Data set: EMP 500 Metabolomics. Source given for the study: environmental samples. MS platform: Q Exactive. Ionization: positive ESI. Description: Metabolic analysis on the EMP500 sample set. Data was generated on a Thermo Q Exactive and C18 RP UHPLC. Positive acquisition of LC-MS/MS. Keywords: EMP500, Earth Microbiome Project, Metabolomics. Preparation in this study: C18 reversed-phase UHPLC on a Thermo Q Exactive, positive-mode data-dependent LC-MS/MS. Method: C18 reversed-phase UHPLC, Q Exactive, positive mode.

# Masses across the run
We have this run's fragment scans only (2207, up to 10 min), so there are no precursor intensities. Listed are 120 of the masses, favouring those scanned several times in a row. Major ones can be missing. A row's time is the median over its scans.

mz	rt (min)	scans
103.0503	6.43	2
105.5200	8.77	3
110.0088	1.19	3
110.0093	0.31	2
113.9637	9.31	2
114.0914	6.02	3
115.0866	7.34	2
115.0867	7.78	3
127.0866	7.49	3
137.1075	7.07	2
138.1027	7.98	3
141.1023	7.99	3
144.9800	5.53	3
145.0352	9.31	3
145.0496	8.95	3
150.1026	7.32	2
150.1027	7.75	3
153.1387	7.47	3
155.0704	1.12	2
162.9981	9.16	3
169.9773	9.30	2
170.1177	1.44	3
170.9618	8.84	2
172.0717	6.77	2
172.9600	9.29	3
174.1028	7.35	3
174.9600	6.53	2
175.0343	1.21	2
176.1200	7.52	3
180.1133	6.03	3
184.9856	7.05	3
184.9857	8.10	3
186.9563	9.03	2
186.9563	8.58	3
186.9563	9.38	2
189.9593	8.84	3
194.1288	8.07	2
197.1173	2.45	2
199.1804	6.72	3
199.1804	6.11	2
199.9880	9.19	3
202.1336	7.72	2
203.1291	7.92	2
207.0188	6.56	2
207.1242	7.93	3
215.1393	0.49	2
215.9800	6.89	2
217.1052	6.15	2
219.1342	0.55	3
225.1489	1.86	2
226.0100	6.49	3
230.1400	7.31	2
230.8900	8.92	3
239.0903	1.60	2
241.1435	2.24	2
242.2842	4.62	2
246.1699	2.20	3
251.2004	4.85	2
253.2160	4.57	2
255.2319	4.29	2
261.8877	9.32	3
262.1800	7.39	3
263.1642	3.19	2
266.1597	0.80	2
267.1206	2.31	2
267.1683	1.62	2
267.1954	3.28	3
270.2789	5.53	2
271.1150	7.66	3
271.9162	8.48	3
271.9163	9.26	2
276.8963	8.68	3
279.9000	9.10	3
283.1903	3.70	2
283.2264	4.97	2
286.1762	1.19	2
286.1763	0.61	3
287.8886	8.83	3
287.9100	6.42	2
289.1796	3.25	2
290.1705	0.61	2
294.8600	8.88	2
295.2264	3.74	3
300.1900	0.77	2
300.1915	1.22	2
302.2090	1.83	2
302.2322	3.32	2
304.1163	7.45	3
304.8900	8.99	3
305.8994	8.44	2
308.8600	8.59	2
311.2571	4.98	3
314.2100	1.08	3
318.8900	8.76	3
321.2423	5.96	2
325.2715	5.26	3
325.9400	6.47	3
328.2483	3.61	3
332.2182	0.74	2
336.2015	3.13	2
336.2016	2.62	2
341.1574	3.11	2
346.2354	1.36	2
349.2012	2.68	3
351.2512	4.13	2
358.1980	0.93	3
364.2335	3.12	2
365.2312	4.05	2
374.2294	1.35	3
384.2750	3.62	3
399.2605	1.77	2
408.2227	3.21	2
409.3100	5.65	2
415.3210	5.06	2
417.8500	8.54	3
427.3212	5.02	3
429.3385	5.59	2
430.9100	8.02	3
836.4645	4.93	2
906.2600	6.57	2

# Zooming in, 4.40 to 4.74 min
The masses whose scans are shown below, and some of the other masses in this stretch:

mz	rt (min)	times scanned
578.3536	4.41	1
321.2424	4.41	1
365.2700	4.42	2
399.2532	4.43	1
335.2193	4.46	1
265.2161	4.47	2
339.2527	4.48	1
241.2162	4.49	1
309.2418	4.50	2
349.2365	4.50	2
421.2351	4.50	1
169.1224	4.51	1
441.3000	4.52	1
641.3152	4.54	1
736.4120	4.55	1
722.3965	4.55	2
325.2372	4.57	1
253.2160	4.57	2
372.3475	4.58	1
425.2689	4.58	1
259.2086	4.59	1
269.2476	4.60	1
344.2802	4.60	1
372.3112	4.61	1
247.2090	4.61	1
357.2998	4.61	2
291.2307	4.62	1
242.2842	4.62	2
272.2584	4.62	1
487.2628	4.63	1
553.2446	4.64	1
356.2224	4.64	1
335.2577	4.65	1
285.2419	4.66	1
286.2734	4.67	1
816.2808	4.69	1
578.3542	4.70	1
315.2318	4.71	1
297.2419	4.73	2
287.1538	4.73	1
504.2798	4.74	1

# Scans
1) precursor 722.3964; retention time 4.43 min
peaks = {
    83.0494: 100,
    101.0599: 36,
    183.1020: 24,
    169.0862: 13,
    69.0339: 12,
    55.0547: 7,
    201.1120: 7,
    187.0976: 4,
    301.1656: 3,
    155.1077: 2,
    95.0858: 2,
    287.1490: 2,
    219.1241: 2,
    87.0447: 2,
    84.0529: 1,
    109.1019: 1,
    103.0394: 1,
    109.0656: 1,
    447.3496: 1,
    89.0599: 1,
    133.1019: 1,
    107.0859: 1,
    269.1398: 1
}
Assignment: C34H60NO15+; most likely C34H56O15 as [M+NH4]+. No structure assigned. Estimated probability 0.94. Likely class: Carboxylic acids and derivatives.
Fragment ions:
201.1120 C10H17O4+
183.1020 C10H15O3+
169.0862 C9H13O3+
101.0599 C5H9O2+
83.0494 C5H7O+
69.0339 C4H5O+
55.0547 C4H7+

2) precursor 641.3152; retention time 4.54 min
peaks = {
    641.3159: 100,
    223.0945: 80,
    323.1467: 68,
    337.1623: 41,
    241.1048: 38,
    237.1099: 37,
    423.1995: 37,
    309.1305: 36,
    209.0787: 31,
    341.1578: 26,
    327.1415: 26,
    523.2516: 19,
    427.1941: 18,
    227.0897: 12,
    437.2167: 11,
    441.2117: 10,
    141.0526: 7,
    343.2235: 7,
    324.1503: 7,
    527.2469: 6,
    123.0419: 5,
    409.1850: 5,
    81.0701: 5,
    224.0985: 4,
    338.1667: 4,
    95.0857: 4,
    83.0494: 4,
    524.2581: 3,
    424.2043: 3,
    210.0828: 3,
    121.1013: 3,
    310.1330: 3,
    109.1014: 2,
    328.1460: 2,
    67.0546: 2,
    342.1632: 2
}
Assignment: C30H50NaO13+; most likely C30H50O13 as [M+Na]+. No structure assigned. Estimated probability 0.95. Likely class: Carboxylic acids and derivatives.
Fragment ions:
641.3159 precursor
343.2235 C20H32NaO3+
337.1623 C16H26NaO6+
327.1415 C14H24NaO7+
323.1467 C15H24NaO6+
309.1305 C14H22NaO6+
241.1048 C10H18NaO5+
237.1099 C11H18NaO4+
227.0897 C9H16NaO5+
223.0945 C10H16NaO4+
209.0787 C9H14NaO4+
141.0526 C5H10NaO3+
123.0419 C5H8NaO2+
95.0857 C7H11+
83.0494 C5H7O+
81.0701 C6H9+

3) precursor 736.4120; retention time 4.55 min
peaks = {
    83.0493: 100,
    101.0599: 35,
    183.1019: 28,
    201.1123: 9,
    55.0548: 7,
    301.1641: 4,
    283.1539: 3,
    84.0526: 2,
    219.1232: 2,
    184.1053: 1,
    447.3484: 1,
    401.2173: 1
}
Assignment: Tentative composition C35H62NO15+. Estimated probability 0.66.
Fragment ions:
201.1123 C10H17O4+
183.1019 C10H15O3+
101.0599 C5H9O2+
83.0493 C5H7O+
55.0548 C4H7+

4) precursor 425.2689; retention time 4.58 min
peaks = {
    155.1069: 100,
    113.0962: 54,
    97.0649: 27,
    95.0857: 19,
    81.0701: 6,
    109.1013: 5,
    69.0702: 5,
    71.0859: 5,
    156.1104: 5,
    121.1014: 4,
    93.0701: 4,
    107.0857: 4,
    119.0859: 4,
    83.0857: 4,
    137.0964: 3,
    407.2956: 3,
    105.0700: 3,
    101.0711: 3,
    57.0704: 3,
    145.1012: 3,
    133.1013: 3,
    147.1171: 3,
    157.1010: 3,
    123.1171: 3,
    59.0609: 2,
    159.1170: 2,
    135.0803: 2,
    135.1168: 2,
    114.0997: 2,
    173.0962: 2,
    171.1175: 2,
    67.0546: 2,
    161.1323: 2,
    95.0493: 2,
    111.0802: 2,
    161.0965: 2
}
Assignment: Tentative composition C27H37O4+. Estimated probability 0.59.
Fragment ions:
155.1069 C9H15O2+
113.0962 C7H13O+
109.1013 C8H13+
107.0857 C8H11+
97.0649 C6H9O+
95.0857 C7H11+
93.0701 C7H9+
81.0701 C6H9+
71.0859 C5H11+
69.0702 C5H9+

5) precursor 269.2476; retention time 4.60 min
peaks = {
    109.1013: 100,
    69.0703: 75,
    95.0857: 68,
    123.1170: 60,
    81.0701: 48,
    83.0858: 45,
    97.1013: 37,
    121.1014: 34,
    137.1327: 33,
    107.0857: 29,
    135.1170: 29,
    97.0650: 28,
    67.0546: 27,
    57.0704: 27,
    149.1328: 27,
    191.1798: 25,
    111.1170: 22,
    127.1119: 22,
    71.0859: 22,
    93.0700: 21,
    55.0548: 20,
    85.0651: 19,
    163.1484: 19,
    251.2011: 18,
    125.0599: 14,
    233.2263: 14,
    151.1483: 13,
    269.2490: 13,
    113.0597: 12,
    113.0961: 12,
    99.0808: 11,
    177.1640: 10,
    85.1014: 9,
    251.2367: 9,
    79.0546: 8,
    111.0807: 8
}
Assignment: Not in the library, but it fragments like FA 18:1 offset by -14.0157 = -CH2. Likely C17H32O2, observed as [M+H]+. Most simply one CH2 fewer (demethylated form or lower homolog), position undetermined.
Fragment ions:
269.2490 precursor
251.2367 C17H31O+ (loss of H2O)
233.2263 C17H29+ (loss of 2 H2O)
191.1798 C14H23+
151.1483 C11H19+
137.1327 C10H17+
135.1170 C10H15+
127.1119 C8H15O+
123.1170 C9H15+
113.0961 C7H13O+
111.1170 C8H15+
111.0807 C7H11O+
109.1013 C8H13+
107.0857 C8H11+
99.0808 C6H11O+
97.1013 C7H13+
97.0650 C6H9O+
95.0857 C7H11+
93.0700 C7H9+
85.1014 C6H13+
85.0651 C5H9O+
83.0858 C6H11+
81.0701 C6H9+
79.0546 C6H7+
71.0859 C5H11+
69.0703 C5H9+
67.0546 C5H7+
57.0704 C4H9+
55.0548 C4H7+

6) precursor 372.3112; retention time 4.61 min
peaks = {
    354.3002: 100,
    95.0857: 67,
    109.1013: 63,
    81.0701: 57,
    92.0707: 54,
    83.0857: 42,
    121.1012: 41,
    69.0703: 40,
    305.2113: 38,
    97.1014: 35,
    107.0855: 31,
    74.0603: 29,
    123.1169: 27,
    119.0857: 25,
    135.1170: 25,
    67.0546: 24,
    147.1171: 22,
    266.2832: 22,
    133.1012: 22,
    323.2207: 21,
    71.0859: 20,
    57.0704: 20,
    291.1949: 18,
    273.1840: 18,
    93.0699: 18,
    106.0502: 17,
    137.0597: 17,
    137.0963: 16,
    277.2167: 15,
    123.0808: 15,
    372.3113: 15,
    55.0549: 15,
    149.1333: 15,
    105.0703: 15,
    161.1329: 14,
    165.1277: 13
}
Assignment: Ion formula C21H42NO4+; adduct and structure open. Estimated probability 0.97.
Fragment ions:
372.3113 precursor
354.3002 C21H40NO3+ (loss of H2O)
277.2167 C18H29O2+
266.2832 C18H36N+
165.1277 C11H17O+
161.1329 C12H17+
149.1333 C11H17+
147.1171 C11H15+
137.0963 C9H13O+
137.0597 C8H9O2+
135.1170 C10H15+
133.1012 C10H13+
123.1169 C9H15+
123.0808 C8H11O+
119.0857 C9H11+
109.1013 C8H13+
107.0855 C8H11+
106.0502 C3H8NO3+
105.0703 C8H9+
97.1014 C7H13+
95.0857 C7H11+
93.0699 C7H9+
92.0707 C3H10NO2+
83.0857 C6H11+
81.0701 C6H9+
74.0603 C3H8NO+
71.0859 C5H11+
69.0703 C5H9+
67.0546 C5H7+
57.0704 C4H9+
55.0549 C4H7+

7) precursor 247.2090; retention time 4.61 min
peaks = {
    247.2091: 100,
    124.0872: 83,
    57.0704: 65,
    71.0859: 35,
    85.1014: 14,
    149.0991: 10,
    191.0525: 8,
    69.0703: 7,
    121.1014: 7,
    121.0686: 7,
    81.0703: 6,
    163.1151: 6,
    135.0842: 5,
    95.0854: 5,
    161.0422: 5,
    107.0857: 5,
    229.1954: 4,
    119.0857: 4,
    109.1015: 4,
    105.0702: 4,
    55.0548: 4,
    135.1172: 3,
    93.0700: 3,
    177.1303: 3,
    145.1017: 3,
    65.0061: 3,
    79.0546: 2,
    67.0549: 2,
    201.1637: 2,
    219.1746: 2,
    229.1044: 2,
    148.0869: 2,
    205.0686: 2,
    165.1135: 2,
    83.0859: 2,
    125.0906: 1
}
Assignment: C14H31OS+; most likely C14H30OS as [M+H]+. No structure assigned. A better scan would help confirm this. Estimated probability 0.90.
Fragment ions:
247.2091 precursor
163.1151 C8H19OS+ (loss of C6H12)
149.0991 C7H17OS+ (loss of C7H14)
135.0842 C6H15OS+
121.0686 C5H13OS+
109.1015 C8H13+
95.0854 C7H11+
85.1014 C6H13+
81.0703 C6H9+
71.0859 C5H11+
69.0703 C5H9+
57.0704 C4H9+
55.0548 C4H7+
Possible structures for C14H30OS [M+H]+ (probability):
38% 1-ethylsulfinyldodecane, CCCCCCCCCCCCS(=O)CC
62% other

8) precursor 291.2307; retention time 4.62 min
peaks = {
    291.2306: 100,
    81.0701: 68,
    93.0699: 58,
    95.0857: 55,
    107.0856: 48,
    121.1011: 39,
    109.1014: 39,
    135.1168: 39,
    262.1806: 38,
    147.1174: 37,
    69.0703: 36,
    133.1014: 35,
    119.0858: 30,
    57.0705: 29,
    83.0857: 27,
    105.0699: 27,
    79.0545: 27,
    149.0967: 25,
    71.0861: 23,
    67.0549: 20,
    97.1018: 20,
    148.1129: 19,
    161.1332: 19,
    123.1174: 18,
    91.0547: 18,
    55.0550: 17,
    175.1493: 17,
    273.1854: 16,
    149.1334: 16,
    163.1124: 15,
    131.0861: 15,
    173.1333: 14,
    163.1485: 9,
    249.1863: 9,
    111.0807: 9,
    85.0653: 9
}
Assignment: Comes out with scan 5, and the two masses fit one molecule, C17H32O2, as [M+H]+ there and [M+Na]+ here. So this ion is probably C17H32NaO2+.
Fragment ions:
291.2306 precursor
163.1485 C12H19+
149.1334 C11H17+
147.1174 C11H15+
135.1168 C10H15+
133.1014 C10H13+
123.1174 C9H15+
119.0858 C9H11+
111.0807 C7H11O+
109.1014 C8H13+
107.0856 C8H11+
105.0699 C8H9+
97.1018 C7H13+
95.0857 C7H11+
93.0699 C7H9+
91.0547 C7H7+
85.0653 C5H9O+
83.0857 C6H11+
81.0701 C6H9+
79.0545 C6H7+
71.0861 C5H11+
69.0703 C5H9+
67.0549 C5H7+
57.0705 C4H9+
55.0550 C4H7+

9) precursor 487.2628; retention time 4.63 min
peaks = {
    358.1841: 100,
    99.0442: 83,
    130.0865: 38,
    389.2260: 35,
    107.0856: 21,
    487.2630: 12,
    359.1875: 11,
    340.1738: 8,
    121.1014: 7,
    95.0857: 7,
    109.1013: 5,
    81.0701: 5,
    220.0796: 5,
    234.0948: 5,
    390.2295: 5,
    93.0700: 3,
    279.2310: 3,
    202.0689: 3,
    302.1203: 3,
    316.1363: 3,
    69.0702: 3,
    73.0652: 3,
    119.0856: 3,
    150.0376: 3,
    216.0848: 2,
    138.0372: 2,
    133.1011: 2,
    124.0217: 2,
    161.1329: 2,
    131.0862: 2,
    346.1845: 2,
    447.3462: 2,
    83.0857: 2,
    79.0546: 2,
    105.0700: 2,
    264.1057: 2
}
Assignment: Tentative composition C27H39N2O4S+. Estimated probability 0.76.
Fragment ions:
487.2630 precursor
389.2260 C22H33N2O2S+ (loss of C5H6O2)
358.1841 C21H28NO2S+
340.1738 C21H26NOS+
234.0948 C13H16NOS+
220.0796 C12H14NOS+
130.0865 C6H12NO2+
109.1013 C8H13+
107.0856 C8H11+
99.0442 C5H7O2+
95.0857 C7H11+
81.0701 C6H9+

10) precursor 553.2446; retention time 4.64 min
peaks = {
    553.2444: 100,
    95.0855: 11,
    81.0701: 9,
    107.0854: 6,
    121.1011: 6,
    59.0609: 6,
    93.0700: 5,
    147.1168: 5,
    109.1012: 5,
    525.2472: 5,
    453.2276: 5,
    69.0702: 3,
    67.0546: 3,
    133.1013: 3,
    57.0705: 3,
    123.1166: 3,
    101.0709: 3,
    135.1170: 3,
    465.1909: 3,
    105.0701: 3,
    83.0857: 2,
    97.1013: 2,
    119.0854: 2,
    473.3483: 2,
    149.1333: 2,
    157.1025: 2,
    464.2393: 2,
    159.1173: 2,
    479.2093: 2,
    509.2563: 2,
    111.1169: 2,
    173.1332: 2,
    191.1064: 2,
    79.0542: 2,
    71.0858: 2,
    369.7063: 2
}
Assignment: Mass differences fit CO2 to 509.2563. Fragments with one fitting formula: 173.1332 C13H17+, 159.1173 C12H15+, 157.1025 C12H13+, 149.1333 C11H17+, 147.1168 C11H15+, 135.1170 C10H15+, 133.1013 C10H13+, 123.1166 C9H15+, 119.0854 C9H11+, 111.1169 C8H15+, 109.1012 C8H13+, 107.0854 C8H11+, 105.0701 C8H9+, 101.0709 C4H9N2O+, 97.1013 C7H13+, 95.0855 C7H11+, 93.0700 C7H9+, 83.0857 C6H11+, 81.0701 C6H9+, 79.0542 C6H7+, 71.0858 C5H11+, 69.0702 C5H9+, 67.0546 C5H7+, 59.0609 C2H7N2+, 57.0705 C4H9+.

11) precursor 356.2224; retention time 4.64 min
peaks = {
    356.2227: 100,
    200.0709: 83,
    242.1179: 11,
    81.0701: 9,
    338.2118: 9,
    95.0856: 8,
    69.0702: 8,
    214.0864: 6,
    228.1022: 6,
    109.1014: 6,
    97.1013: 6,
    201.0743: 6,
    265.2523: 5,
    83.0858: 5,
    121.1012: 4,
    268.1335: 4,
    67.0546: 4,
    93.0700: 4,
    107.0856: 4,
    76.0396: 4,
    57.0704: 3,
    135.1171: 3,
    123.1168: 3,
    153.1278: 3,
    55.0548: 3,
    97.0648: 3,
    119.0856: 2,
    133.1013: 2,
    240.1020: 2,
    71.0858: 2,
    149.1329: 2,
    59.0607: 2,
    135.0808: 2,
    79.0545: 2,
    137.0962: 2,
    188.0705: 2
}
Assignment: Ion formula C22H30NO3+; adduct and structure open. Estimated probability 1.00. Likely class: Pyridines and derivatives.
Fragment ions:
356.2227 precursor
338.2118 C22H28NO2+ (loss of H2O)
268.1335 C17H18NO2+ (loss of C5H12O)
242.1179 C15H16NO2+
228.1022 C14H14NO2+
214.0864 C13H12NO2+
200.0709 C12H10NO2+
109.1014 C8H13+
107.0856 C8H11+
97.1013 C7H13+
95.0856 C7H11+
93.0700 C7H9+
83.0858 C6H11+
81.0701 C6H9+
76.0396 C2H6NO2+
69.0702 C5H9+
67.0546 C5H7+

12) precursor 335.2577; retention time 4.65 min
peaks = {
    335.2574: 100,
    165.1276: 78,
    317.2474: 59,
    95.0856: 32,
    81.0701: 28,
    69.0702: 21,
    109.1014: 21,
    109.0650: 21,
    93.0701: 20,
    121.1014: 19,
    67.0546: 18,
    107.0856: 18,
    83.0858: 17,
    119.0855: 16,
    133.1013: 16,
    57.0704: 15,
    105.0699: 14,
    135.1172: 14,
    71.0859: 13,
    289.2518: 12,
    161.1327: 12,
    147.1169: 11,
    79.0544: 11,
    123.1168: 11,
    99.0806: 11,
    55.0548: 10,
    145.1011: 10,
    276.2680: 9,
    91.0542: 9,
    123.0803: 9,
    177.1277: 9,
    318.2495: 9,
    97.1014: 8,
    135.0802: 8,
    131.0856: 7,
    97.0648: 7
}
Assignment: Level 3: related to FA 18:4, with +C3H6O (+58.0419 Da). Ion C21H35O3+, neutral C21H34O3. Treat the relationship as a lead only.
Fragment ions:
335.2574 precursor
317.2474 C21H33O2+ (loss of H2O)
177.1277 C12H17O+
165.1276 C11H17O+
161.1327 C12H17+
147.1169 C11H15+
145.1011 C11H13+
135.1172 C10H15+
133.1013 C10H13+
131.0856 C10H11+
123.1168 C9H15+
123.0803 C8H11O+
119.0855 C9H11+
109.1014 C8H13+
109.0650 C7H9O+
107.0856 C8H11+
105.0699 C8H9+
99.0806 C6H11O+
97.1014 C7H13+
97.0648 C6H9O+
95.0856 C7H11+
93.0701 C7H9+
91.0542 C7H7+
83.0858 C6H11+
81.0701 C6H9+
79.0544 C6H7+
71.0859 C5H11+
69.0702 C5H9+
67.0546 C5H7+
57.0704 C4H9+
55.0548 C4H7+

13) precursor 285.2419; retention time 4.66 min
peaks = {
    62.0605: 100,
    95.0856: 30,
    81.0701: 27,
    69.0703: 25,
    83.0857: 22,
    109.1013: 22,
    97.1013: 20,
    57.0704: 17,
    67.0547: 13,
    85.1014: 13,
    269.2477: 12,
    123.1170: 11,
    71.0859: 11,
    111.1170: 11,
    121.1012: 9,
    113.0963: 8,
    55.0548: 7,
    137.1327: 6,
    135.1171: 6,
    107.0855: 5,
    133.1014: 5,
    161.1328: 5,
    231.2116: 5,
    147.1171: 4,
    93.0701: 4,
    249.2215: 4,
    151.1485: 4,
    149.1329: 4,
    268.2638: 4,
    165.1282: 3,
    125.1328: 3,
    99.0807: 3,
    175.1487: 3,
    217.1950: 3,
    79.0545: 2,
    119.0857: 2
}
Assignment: Ion formula C17H33O3+; adduct and structure open. Estimated probability 0.99.
Fragment ions:
249.2215 C17H29O+ (loss of 2 H2O)
231.2116 C17H27+ (loss of 3 H2O)
151.1485 C11H19+
149.1329 C11H17+
147.1171 C11H15+
137.1327 C10H17+
135.1171 C10H15+
133.1014 C10H13+
123.1170 C9H15+
113.0963 C7H13O+
111.1170 C8H15+
109.1013 C8H13+
107.0855 C8H11+
97.1013 C7H13+
95.0856 C7H11+
93.0701 C7H9+
85.1014 C6H13+
83.0857 C6H11+
81.0701 C6H9+
71.0859 C5H11+
69.0703 C5H9+
67.0547 C5H7+
57.0704 C4H9+
55.0548 C4H7+

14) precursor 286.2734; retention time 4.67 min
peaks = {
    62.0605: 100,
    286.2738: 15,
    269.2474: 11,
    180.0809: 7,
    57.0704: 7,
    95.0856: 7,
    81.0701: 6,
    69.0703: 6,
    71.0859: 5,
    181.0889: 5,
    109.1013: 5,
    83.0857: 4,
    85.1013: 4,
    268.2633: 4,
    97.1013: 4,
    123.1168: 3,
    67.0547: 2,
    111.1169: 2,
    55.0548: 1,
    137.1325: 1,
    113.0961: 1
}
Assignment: Putatively Pentadecanoyl Ethanolamide (C17H35NO2, [M+H]+): CCCCCCCCCCCCCCC(=O)NCCO Lipid shorthand: NAE 15:0. The spectrum does not place double bonds or branches. Compound class: Organic nitrogen compounds / Organonitrogen compounds.
Fragment ions:
286.2738 precursor
269.2474 C17H33O2+ (loss of NH3)
268.2633 C17H34NO+ (loss of H2O)
109.1013 C8H13+
95.0856 C7H11+
85.1013 C6H13+
83.0857 C6H11+
81.0701 C6H9+
71.0859 C5H11+
69.0703 C5H9+
67.0547 C5H7+
62.0605 C2H8NO+
57.0704 C4H9+

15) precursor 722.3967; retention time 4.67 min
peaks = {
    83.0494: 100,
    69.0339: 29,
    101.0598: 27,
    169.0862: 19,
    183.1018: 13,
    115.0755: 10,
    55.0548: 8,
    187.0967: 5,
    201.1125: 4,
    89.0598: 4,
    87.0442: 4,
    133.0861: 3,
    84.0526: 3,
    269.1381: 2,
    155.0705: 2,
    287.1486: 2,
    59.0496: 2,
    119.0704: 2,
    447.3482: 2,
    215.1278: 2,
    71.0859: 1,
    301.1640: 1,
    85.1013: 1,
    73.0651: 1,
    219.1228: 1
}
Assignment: C34H60NO15+; most likely C34H56O15 as [M+NH4]+. No structure assigned. Estimated probability 0.93. Likely class: Carboxylic acids and derivatives.
Fragment ions:
201.1125 C10H17O4+
187.0967 C9H15O4+
183.1018 C10H15O3+
169.0862 C9H13O3+
115.0755 C6H11O2+
101.0598 C5H9O2+
89.0598 C4H9O2+
83.0494 C5H7O+
69.0339 C4H5O+
55.0548 C4H7+

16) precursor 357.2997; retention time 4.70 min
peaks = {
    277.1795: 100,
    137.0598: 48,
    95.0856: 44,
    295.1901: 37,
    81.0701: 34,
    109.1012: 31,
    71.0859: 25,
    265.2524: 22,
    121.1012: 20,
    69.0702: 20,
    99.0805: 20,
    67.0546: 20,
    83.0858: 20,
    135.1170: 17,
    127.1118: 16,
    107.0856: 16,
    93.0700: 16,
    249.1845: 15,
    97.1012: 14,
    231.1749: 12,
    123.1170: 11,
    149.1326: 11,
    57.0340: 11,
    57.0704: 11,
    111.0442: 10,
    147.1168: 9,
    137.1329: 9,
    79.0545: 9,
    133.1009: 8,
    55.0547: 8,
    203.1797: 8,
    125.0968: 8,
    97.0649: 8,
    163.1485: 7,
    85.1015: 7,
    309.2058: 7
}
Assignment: Ion formula C21H41O4+; adduct and structure open. Estimated probability 1.00. Likely class: Glycerolipids.
Fragment ions:
265.2524 C18H33O+ (loss of C3H8O3)
163.1485 C12H19+
149.1326 C11H17+
147.1168 C11H15+
137.1329 C10H17+
137.0598 C8H9O2+
135.1170 C10H15+
133.1009 C10H13+
127.1118 C8H15O+
125.0968 C8H13O+
123.1170 C9H15+
111.0442 C6H7O2+
109.1012 C8H13+
107.0856 C8H11+
99.0805 C6H11O+
97.1012 C7H13+
97.0649 C6H9O+
95.0856 C7H11+
93.0700 C7H9+
85.1015 C6H13+
83.0858 C6H11+
81.0701 C6H9+
79.0545 C6H7+
71.0859 C5H11+
69.0702 C5H9+
67.0546 C5H7+
57.0704 C4H9+
57.0340 C3H5O+
55.0547 C4H7+

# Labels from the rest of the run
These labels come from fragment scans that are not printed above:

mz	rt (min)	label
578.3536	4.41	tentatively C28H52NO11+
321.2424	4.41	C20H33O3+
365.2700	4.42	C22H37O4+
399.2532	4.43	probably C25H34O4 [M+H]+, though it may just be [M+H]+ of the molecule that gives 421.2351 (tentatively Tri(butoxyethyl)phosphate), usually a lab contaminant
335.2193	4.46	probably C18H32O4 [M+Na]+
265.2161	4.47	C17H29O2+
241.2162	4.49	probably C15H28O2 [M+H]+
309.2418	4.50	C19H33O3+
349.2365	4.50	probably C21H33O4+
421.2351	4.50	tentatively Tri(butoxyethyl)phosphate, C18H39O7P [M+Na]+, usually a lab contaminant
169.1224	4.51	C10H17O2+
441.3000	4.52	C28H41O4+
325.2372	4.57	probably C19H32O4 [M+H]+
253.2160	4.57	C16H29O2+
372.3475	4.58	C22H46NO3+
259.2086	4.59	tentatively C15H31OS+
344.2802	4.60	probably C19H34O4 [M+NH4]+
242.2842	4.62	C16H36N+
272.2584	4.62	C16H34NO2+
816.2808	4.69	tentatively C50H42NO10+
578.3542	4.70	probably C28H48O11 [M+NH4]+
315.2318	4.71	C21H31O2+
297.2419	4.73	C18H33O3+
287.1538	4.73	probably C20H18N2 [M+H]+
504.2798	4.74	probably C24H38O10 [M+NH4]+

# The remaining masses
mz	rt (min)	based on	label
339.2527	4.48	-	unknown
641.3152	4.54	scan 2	probably C30H50O13 [M+Na]+
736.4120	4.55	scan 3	tentatively C35H62NO15+
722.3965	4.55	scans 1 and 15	probably C34H56O15 [M+NH4]+
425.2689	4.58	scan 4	tentatively C27H37O4+
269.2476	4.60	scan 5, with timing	probably [M+H-NH3]+ of the molecule that gives 286.2734 (putatively Pentadecanoyl Ethanolamide or an isomer)
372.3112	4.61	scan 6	C21H42NO4+
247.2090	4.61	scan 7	probably C14H30OS [M+H]+
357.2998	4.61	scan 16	C21H41O4+
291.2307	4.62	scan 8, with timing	probably C17H32NaO2+, though it may just be [M+H-2H2O]+ of the molecule that gives 344.2802 (C19H34O4)
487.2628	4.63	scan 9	tentatively C27H39N2O4S+
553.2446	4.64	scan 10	unknown
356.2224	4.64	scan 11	C22H30NO3+
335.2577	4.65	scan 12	C21H35O3+
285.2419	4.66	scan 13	C17H33O3+
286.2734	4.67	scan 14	putatively Pentadecanoyl Ethanolamide or an isomer, C17H35NO2 [M+H]+

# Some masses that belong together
- At 4.67 min, 2 masses probably come from one molecule, putatively Pentadecanoyl Ethanolamide or an isomer (C17H35NO2): 286.2734 [M+H]+ and 269.2476 [M+H-NH3]+.